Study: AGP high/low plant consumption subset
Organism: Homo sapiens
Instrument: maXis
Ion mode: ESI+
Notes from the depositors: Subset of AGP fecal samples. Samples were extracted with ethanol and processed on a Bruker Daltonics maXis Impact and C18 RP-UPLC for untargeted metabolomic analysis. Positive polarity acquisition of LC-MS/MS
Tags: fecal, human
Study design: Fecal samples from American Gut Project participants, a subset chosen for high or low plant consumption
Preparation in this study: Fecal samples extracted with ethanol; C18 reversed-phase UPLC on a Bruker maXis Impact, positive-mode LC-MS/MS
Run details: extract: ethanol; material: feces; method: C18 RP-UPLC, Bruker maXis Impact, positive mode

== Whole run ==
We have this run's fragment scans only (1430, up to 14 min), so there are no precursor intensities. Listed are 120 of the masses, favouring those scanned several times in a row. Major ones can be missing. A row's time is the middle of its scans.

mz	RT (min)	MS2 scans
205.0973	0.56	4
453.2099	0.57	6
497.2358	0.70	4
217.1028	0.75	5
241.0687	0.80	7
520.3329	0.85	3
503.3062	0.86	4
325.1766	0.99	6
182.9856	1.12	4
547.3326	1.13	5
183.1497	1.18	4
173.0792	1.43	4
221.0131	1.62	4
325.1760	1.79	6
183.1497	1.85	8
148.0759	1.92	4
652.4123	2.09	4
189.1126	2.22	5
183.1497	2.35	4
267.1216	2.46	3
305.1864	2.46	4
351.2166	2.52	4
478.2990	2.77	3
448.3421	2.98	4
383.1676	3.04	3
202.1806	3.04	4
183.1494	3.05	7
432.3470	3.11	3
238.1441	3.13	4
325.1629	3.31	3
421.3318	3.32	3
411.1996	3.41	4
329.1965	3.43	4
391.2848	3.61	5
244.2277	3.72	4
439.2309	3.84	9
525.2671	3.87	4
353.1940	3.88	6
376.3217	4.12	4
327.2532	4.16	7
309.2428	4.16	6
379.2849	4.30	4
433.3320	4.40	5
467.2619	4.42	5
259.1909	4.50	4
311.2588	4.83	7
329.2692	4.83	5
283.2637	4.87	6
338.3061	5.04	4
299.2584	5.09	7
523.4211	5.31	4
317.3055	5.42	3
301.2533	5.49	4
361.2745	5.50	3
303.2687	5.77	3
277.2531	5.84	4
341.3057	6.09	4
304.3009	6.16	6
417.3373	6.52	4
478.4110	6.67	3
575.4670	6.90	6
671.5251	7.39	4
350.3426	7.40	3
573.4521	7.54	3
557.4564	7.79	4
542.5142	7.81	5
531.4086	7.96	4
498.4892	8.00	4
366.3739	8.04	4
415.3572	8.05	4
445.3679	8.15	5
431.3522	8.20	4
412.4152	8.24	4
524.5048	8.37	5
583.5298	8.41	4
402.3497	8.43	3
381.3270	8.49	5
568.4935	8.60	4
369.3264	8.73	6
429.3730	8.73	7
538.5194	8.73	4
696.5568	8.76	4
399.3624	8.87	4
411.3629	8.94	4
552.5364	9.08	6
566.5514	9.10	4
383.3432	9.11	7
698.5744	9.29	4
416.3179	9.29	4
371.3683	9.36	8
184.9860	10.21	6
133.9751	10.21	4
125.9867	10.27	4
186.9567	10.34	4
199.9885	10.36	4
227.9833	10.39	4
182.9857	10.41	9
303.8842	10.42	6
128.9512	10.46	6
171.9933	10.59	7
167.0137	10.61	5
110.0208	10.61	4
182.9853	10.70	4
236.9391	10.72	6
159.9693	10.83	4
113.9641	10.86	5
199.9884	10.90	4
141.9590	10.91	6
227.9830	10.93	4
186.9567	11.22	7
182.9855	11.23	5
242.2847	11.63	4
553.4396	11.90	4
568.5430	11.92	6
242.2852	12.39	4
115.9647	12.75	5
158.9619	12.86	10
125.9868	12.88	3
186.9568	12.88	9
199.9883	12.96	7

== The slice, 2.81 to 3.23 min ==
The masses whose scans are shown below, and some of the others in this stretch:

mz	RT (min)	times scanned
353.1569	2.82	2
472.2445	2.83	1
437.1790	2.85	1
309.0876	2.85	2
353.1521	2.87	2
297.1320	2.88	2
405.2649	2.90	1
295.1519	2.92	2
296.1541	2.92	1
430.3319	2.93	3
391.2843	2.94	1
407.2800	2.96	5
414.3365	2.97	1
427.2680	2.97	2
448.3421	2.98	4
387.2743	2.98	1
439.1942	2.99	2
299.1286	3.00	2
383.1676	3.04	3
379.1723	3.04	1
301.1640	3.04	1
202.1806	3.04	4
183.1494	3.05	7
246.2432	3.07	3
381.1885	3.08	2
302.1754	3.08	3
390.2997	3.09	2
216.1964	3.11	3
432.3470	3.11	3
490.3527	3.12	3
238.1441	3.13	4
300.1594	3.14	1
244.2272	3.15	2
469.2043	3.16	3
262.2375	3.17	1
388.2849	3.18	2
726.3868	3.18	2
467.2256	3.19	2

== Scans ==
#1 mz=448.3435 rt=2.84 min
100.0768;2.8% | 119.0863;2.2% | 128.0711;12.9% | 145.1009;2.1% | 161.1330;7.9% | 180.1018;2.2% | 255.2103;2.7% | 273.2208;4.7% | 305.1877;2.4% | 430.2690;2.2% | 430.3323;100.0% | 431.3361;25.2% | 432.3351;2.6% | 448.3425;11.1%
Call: Ion formula C27H46NO4+; adduct and structure open. Confidence 1.00. Class: Steroids and steroid derivatives.
Peak formulas, by exact mass:
128.0711 C6H10NO2+
161.1330 C12H17+
430.3323 C27H44NO3+ (H2O lost)
448.3425 C27H46NO4+ (precursor)

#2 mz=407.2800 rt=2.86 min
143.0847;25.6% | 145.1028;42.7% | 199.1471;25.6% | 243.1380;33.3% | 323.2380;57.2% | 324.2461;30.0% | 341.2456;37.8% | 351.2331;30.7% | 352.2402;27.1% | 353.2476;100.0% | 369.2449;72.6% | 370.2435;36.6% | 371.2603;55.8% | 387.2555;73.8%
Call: Ion formula C24H39O5+; adduct and structure open.

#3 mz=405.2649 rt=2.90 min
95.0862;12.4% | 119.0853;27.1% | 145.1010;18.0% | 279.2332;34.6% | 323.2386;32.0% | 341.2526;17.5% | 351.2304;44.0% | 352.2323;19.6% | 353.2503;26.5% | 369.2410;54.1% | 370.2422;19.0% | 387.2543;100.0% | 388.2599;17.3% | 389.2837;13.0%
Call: Ion formula C24H37O5+; adduct and structure open.

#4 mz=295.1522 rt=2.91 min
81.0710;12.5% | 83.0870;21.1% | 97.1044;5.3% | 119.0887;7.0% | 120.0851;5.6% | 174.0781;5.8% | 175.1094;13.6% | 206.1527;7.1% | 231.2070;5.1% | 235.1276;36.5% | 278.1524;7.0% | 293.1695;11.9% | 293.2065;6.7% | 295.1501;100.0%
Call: Small ions: 174.0781 C8H8N5+. No confident formula. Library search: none.

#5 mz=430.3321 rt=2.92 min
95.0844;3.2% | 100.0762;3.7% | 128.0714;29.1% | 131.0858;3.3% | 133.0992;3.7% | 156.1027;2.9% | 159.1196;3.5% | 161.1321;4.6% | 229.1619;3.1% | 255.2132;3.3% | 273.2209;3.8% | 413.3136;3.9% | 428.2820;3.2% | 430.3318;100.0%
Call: Ion formula C27H44NO3+; adduct and structure open. Confidence 0.99.
Peak formulas, by exact mass:
100.0762 C5H10NO+
128.0714 C6H10NO2+
131.0858 C10H11+
156.1027 C8H14NO2+
430.3318 C27H44NO3+ (precursor)

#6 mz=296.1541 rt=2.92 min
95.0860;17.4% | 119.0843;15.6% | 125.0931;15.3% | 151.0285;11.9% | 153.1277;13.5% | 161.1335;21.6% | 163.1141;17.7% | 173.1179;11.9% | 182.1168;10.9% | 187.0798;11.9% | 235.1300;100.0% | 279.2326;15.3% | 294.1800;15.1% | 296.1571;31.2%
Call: Small ions: 173.1179 C9H17O3+, 161.1335 C12H17+, 153.1277 C10H17O+, 95.0860 C7H11+. No confident formula. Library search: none.

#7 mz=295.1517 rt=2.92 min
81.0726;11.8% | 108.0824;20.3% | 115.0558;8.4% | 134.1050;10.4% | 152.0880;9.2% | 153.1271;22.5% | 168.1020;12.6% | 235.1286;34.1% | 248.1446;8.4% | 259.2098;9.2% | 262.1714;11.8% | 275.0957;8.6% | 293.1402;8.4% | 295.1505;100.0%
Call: No confident formula. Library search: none.

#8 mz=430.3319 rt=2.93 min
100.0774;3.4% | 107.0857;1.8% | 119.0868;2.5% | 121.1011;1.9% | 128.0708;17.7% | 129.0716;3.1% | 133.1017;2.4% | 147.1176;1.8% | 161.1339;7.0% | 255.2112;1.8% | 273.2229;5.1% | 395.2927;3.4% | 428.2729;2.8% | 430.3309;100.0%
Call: Ion formula C27H44NO3+; adduct and structure open. Confidence 0.99.
Peak formulas, by exact mass:
107.0857 C8H11+
119.0868 C9H11+
121.1011 C9H13+
128.0708 C6H10NO2+
133.1017 C10H13+
147.1176 C11H15+
161.1339 C12H17+
255.2112 C19H27+
273.2229 C19H29O+
430.3309 C27H44NO3+ (precursor)

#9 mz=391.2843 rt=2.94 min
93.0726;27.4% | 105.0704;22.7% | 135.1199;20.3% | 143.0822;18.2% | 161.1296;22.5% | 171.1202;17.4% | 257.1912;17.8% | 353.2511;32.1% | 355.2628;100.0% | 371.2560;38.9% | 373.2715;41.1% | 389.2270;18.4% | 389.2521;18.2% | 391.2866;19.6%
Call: Ion formula C24H39O4+; adduct and structure open.

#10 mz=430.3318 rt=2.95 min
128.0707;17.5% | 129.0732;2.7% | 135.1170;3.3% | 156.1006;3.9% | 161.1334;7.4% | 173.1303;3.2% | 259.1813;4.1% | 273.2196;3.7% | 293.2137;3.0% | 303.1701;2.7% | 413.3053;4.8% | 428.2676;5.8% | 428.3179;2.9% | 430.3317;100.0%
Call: Ion formula C27H44NO3+; adduct and structure open.

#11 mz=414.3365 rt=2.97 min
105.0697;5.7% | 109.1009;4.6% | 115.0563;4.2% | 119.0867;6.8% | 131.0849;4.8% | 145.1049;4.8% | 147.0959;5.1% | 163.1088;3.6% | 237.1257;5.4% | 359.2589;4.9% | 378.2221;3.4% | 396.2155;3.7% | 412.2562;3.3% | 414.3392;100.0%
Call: Best ion formula, uncertain: C27H44NO2+.

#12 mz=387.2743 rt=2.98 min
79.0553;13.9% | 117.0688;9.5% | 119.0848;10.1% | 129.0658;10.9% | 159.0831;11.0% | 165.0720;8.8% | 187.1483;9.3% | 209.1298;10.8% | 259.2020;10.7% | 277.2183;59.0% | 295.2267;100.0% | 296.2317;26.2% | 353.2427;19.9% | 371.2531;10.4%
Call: Best ion formula, uncertain: C21H39O6+.

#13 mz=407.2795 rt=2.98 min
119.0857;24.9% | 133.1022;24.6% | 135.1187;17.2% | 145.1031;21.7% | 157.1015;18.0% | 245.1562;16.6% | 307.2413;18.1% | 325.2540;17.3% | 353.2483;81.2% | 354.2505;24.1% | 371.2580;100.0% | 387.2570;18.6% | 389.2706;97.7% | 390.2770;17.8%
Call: Ion formula C24H39O5+; adduct and structure open.

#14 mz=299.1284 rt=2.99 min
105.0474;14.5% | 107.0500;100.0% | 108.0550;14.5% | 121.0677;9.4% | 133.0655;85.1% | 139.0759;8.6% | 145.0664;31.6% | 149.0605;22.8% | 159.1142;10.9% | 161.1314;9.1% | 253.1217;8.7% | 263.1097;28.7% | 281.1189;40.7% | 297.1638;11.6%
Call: Tentatively Enterolactone, O=C1OCC(Cc2cccc(O)c2)C1Cc1cccc(O)c1 or a related isomer (C18H18O4, [M+H]+). A better scan would help confirm this. Confidence 0.64.
Structure candidates for C18H18O4 [M+H]+, most likely first:
Enterolactone, O=C1OCC(Cc2cccc(O)c2)C1Cc1cccc(O)c1, p=0.23
3,4-bis[(4-hydroxyphenyl)methyl]oxolan-2-one, O=C1OCC(Cc2ccc(O)cc2)C1Cc1ccc(O)cc1, p=0.09
O=C1OCC(Cc2ccccc2O)C1Cc1cccc(O)c1 (in silico), p=0.03
none of these, p=0.65
Peak formulas, by exact mass:
107.0500 C7H7O+
133.0655 C9H9O+
139.0759 C8H11O2+
145.0664 C10H9O+
149.0605 C9H9O2+
281.1189 C18H17O3+ (H2O lost)

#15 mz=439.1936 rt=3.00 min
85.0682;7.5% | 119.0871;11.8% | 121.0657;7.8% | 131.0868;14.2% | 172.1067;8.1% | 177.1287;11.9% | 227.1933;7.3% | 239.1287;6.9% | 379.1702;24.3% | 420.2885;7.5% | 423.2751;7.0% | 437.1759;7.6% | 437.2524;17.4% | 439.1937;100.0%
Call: Best ion formula, uncertain: C20H32NaO9+. A better scan would help confirm this.

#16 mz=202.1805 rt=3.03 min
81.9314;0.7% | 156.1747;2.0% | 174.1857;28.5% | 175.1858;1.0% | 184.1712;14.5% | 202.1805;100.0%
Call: C11H24NO2+; most likely C11H23NO2 as [M+H]+. No structure assigned. Confidence 0.97.
Structure candidates for C11H23NO2 [M+H]+, most likely first:
CCCCCCCCN(C=O)CCO (in silico), p=0.18
none of these, p=0.82
Peak formulas, by exact mass:
156.1747 C10H22N+ (CH2O2 lost)
174.1857 C10H24NO+ (CO lost)
184.1712 C11H22NO+ (H2O lost)
202.1805 C11H24NO2+ (precursor)

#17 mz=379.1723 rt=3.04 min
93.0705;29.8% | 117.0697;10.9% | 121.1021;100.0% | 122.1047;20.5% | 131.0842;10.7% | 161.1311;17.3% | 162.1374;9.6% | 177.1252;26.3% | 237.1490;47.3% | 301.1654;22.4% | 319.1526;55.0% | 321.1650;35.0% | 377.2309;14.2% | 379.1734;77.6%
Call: C18H28NaO7+; most likely C18H28O7 as [M+Na]+. No structure assigned. Confidence 0.95. Class: Carboxylic acids and derivatives.
Peak formulas, by exact mass:
93.0705 C7H9+
117.0697 C9H9+
121.1021 C9H13+
177.1252 C10H18NaO+
237.1490 C14H21O3+
301.1654 C15H25O6+ (C3H3NaO lost)
319.1526 C16H24NaO5+ (C2H4O2 lost)
379.1734 C18H28NaO7+ (precursor)

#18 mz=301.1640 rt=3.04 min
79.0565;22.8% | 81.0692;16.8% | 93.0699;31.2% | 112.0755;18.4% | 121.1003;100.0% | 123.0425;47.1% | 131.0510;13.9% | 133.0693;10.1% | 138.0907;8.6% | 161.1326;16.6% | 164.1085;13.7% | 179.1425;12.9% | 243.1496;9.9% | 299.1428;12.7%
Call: Ion formula C15H25O6+; adduct and structure open. A better scan would help confirm this.

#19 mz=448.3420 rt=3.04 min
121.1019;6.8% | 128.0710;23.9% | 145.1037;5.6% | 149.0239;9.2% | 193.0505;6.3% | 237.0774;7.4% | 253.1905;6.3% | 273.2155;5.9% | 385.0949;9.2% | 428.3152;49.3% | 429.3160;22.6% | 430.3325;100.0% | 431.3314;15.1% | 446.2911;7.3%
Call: Best ion formula, uncertain: C27H46NO4+. This spectrum alone may not be enough to confirm it. Confidence 0.58.
Peak formulas, by exact mass:
121.1019 C9H13+
128.0710 C6H10NO2+
149.0239 C8H5O3+
193.0505 C10H9O4+
430.3325 C27H44NO3+ (H2O lost)

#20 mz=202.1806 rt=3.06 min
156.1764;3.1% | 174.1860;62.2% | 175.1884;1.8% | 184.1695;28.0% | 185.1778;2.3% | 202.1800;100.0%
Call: C11H24NO2+; most likely C11H23NO2 as [M+H]+. No structure assigned. Confidence 0.97.
Structure candidates for C11H23NO2 [M+H]+, most likely first:
CCCCCCCCN(C=O)CCO (in silico), p=0.18
none of these, p=0.82
Peak formulas, by exact mass:
174.1860 C10H24NO+ (CO lost)
184.1695 C11H22NO+ (H2O lost)
202.1800 C11H24NO2+ (precursor)

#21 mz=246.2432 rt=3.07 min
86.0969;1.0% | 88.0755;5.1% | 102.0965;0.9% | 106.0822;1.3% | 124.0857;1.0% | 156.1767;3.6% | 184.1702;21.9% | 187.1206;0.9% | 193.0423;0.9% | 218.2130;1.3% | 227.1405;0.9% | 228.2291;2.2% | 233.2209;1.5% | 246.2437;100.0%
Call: Best ion formula, uncertain: C14H32NO2+. A better scan would help confirm this. Confidence 0.69.
Structure candidates for C14H28O2 [M+NH4]+, most likely first:
Myristic acid, CCCCCCCCCCCCCC(=O)O, p=0.21
none of these, p=0.79
Peak formulas, by exact mass:
86.0969 C5H12N+
88.0755 C4H10NO+
184.1702 C11H22NO+
218.2130 C12H28NO2+ (C2H4 lost)
246.2437 C14H32NO2+ (precursor)

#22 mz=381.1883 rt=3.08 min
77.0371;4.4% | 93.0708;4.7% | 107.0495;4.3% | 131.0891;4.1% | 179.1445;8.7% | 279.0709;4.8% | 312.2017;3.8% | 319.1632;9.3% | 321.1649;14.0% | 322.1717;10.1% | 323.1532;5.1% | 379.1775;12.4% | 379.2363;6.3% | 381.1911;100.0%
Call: Best ion formula, uncertain: C18H30NaO7+. A better scan would help confirm this.

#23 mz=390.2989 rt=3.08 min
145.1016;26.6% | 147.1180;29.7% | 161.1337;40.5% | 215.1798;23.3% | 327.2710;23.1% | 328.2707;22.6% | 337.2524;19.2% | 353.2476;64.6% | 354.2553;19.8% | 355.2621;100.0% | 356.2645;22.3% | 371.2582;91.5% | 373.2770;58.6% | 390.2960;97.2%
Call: Losses from the precursor: H2O + NH3 to 355.2621. Small ions: 145.1016 C11H13+. No confident formula. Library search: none.

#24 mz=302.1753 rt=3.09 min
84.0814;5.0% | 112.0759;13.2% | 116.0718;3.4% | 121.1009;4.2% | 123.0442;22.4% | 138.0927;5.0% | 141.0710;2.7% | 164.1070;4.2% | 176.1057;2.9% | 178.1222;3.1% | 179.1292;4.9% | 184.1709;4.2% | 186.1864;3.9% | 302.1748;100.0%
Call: C18H24NO3+; most likely C18H23NO3 as [M+H]+. No structure assigned. Confidence 0.82.
Peak formulas, by exact mass:
84.0814 C5H10N+
112.0759 C6H10NO+
116.0718 C5H10NO2+
121.1009 C9H13+
123.0442 C7H7O2+
138.0927 C8H12NO+
141.0710 C11H9+
164.1070 C10H14NO+
302.1748 C18H24NO3+ (precursor)

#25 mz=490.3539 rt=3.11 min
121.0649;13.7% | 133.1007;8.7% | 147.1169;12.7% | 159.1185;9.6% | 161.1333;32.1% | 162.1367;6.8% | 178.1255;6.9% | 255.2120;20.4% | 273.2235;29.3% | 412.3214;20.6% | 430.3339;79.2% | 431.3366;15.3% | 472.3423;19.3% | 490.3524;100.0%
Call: C29H48NO5+; most likely C29H47NO5 as [M+H]+. No structure assigned. Confidence 0.91. Class: Steroids and steroid derivatives.
Structure candidates for C29H47NO5 [M+H]+, most likely first:
CC(=O)OC1CC(CO)CNC12OC1CC3C4CCC5CC(O)CCC5(C)C4CCC3(C)C1C2C (in silico), p=0.15
CC(=O)OC1CCC2(C)C(CCC3C2CCC2(C)C3CC3OC4(NCC(CO)CC4O)C(C)C32)C1 (in silico), p=0.03
none of these, p=0.82
Peak formulas, by exact mass:
121.0649 C8H9O+
147.1169 C11H15+
159.1185 C12H15+
161.1333 C12H17+
255.2120 C19H27+
430.3339 C27H44NO3+ (C2H4O2 lost)
490.3524 C29H48NO5+ (precursor)

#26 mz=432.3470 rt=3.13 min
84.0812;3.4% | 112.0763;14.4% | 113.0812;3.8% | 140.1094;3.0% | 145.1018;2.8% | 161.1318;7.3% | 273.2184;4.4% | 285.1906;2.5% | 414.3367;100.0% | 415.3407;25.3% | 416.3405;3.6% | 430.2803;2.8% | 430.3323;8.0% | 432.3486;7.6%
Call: Losses from the precursor: H2O to 414.3367. Small ions: 112.0763 C6H10NO+. No confident formula. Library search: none.

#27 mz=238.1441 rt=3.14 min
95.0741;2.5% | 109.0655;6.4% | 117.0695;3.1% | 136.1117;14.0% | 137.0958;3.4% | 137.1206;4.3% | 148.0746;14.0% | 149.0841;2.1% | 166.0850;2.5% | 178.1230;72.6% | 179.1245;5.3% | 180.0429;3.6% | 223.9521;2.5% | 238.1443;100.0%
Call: C13H20NO3+; most likely C13H19NO3 as [M+H]+. No structure assigned. A better scan would help confirm this. Confidence 0.82.
Peak formulas, by exact mass:
109.0655 C7H9O+
117.0695 C9H9+
136.1117 C9H14N+
137.0958 C9H13O+
178.1230 C11H16NO+ (C2H4O2 lost)
238.1443 C13H20NO3+ (precursor)

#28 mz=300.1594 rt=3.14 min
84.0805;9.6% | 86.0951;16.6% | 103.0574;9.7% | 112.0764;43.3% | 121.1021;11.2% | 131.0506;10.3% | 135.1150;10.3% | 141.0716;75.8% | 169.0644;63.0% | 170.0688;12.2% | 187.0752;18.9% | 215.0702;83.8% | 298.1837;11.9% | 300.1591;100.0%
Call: Best ion formula, uncertain: C18H22NO3+.

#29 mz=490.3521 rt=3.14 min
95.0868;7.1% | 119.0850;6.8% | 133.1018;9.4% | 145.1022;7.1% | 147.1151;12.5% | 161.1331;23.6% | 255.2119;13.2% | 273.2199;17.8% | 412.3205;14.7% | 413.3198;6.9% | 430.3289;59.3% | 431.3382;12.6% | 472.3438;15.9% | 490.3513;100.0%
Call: Losses from the precursor: H2O to 472.3438. Small ions: 161.1331 C12H17+, 145.1022 C11H13+, 133.1018 C10H13+. No confident formula. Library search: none.

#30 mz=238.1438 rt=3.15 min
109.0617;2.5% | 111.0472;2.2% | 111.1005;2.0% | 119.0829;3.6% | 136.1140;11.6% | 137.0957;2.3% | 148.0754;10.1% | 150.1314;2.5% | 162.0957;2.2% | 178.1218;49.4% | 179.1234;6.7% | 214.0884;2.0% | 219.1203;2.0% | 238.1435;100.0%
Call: Ion formula C13H20NO3+; adduct and structure open. A better scan would help confirm this.

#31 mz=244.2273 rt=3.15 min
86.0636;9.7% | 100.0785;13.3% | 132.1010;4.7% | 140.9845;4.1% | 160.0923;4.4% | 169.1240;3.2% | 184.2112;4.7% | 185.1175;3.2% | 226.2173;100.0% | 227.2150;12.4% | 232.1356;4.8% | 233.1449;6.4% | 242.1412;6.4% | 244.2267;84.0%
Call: Best ion formula, uncertain: C14H30NO2+. Another ion of the same compound would help confirm this. Confidence 0.64.
Peak formulas, by exact mass:
226.2173 C14H28NO+ (H2O lost)
244.2267 C14H30NO2+ (precursor)

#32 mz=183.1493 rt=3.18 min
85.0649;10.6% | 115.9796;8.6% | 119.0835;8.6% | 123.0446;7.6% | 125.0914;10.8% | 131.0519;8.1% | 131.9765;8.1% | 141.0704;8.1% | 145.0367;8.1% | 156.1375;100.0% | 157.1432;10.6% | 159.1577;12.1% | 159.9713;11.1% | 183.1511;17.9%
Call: Ion formula C10H19N2O+; adduct and structure open. A better scan would help confirm this.

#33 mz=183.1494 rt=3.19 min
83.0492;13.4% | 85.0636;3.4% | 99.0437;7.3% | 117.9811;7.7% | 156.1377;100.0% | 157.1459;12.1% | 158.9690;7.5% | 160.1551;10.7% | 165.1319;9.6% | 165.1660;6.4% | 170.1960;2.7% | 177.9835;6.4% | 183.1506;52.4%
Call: Ion formula C10H19N2O+; adduct and structure open. A better scan would help confirm this.

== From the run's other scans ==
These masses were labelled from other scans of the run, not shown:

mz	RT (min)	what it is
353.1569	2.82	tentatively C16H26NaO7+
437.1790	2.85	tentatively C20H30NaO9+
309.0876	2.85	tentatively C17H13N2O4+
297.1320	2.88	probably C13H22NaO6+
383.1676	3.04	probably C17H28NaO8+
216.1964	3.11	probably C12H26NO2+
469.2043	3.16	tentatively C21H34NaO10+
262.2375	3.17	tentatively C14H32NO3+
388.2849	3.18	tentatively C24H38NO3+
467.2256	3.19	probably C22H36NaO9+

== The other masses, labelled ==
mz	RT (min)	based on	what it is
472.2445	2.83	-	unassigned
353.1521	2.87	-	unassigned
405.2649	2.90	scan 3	probably C24H37O5+
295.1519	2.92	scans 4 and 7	unassigned
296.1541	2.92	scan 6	unassigned
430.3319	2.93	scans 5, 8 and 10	C27H44NO3+
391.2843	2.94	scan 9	probably C24H39O4+
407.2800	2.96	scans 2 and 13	probably C24H39O5+
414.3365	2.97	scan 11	tentatively C27H44NO2+
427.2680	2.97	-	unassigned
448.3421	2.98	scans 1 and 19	C27H46NO4+
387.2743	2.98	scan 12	tentatively C21H39O6+
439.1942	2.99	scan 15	tentatively C20H32NaO9+
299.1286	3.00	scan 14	tentatively Enterolactone or an isomer, C18H18O4 [M+H]+
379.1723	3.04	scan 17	probably C18H28O7 [M+Na]+
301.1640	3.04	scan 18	probably C15H25O6+
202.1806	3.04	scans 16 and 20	probably C11H23NO2 [M+H]+
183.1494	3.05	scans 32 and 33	probably C10H19N2O+
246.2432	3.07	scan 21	tentatively C14H32NO2+
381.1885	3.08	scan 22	tentatively C18H30NaO7+
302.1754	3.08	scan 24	probably C18H23NO3 [M+H]+
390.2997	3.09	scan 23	unassigned
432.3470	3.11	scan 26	unassigned
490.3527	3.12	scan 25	probably C29H47NO5 [M+H]+
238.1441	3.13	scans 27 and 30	probably C13H19NO3 [M+H]+
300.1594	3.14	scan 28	tentatively C18H22NO3+
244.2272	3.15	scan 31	tentatively C14H30NO2+
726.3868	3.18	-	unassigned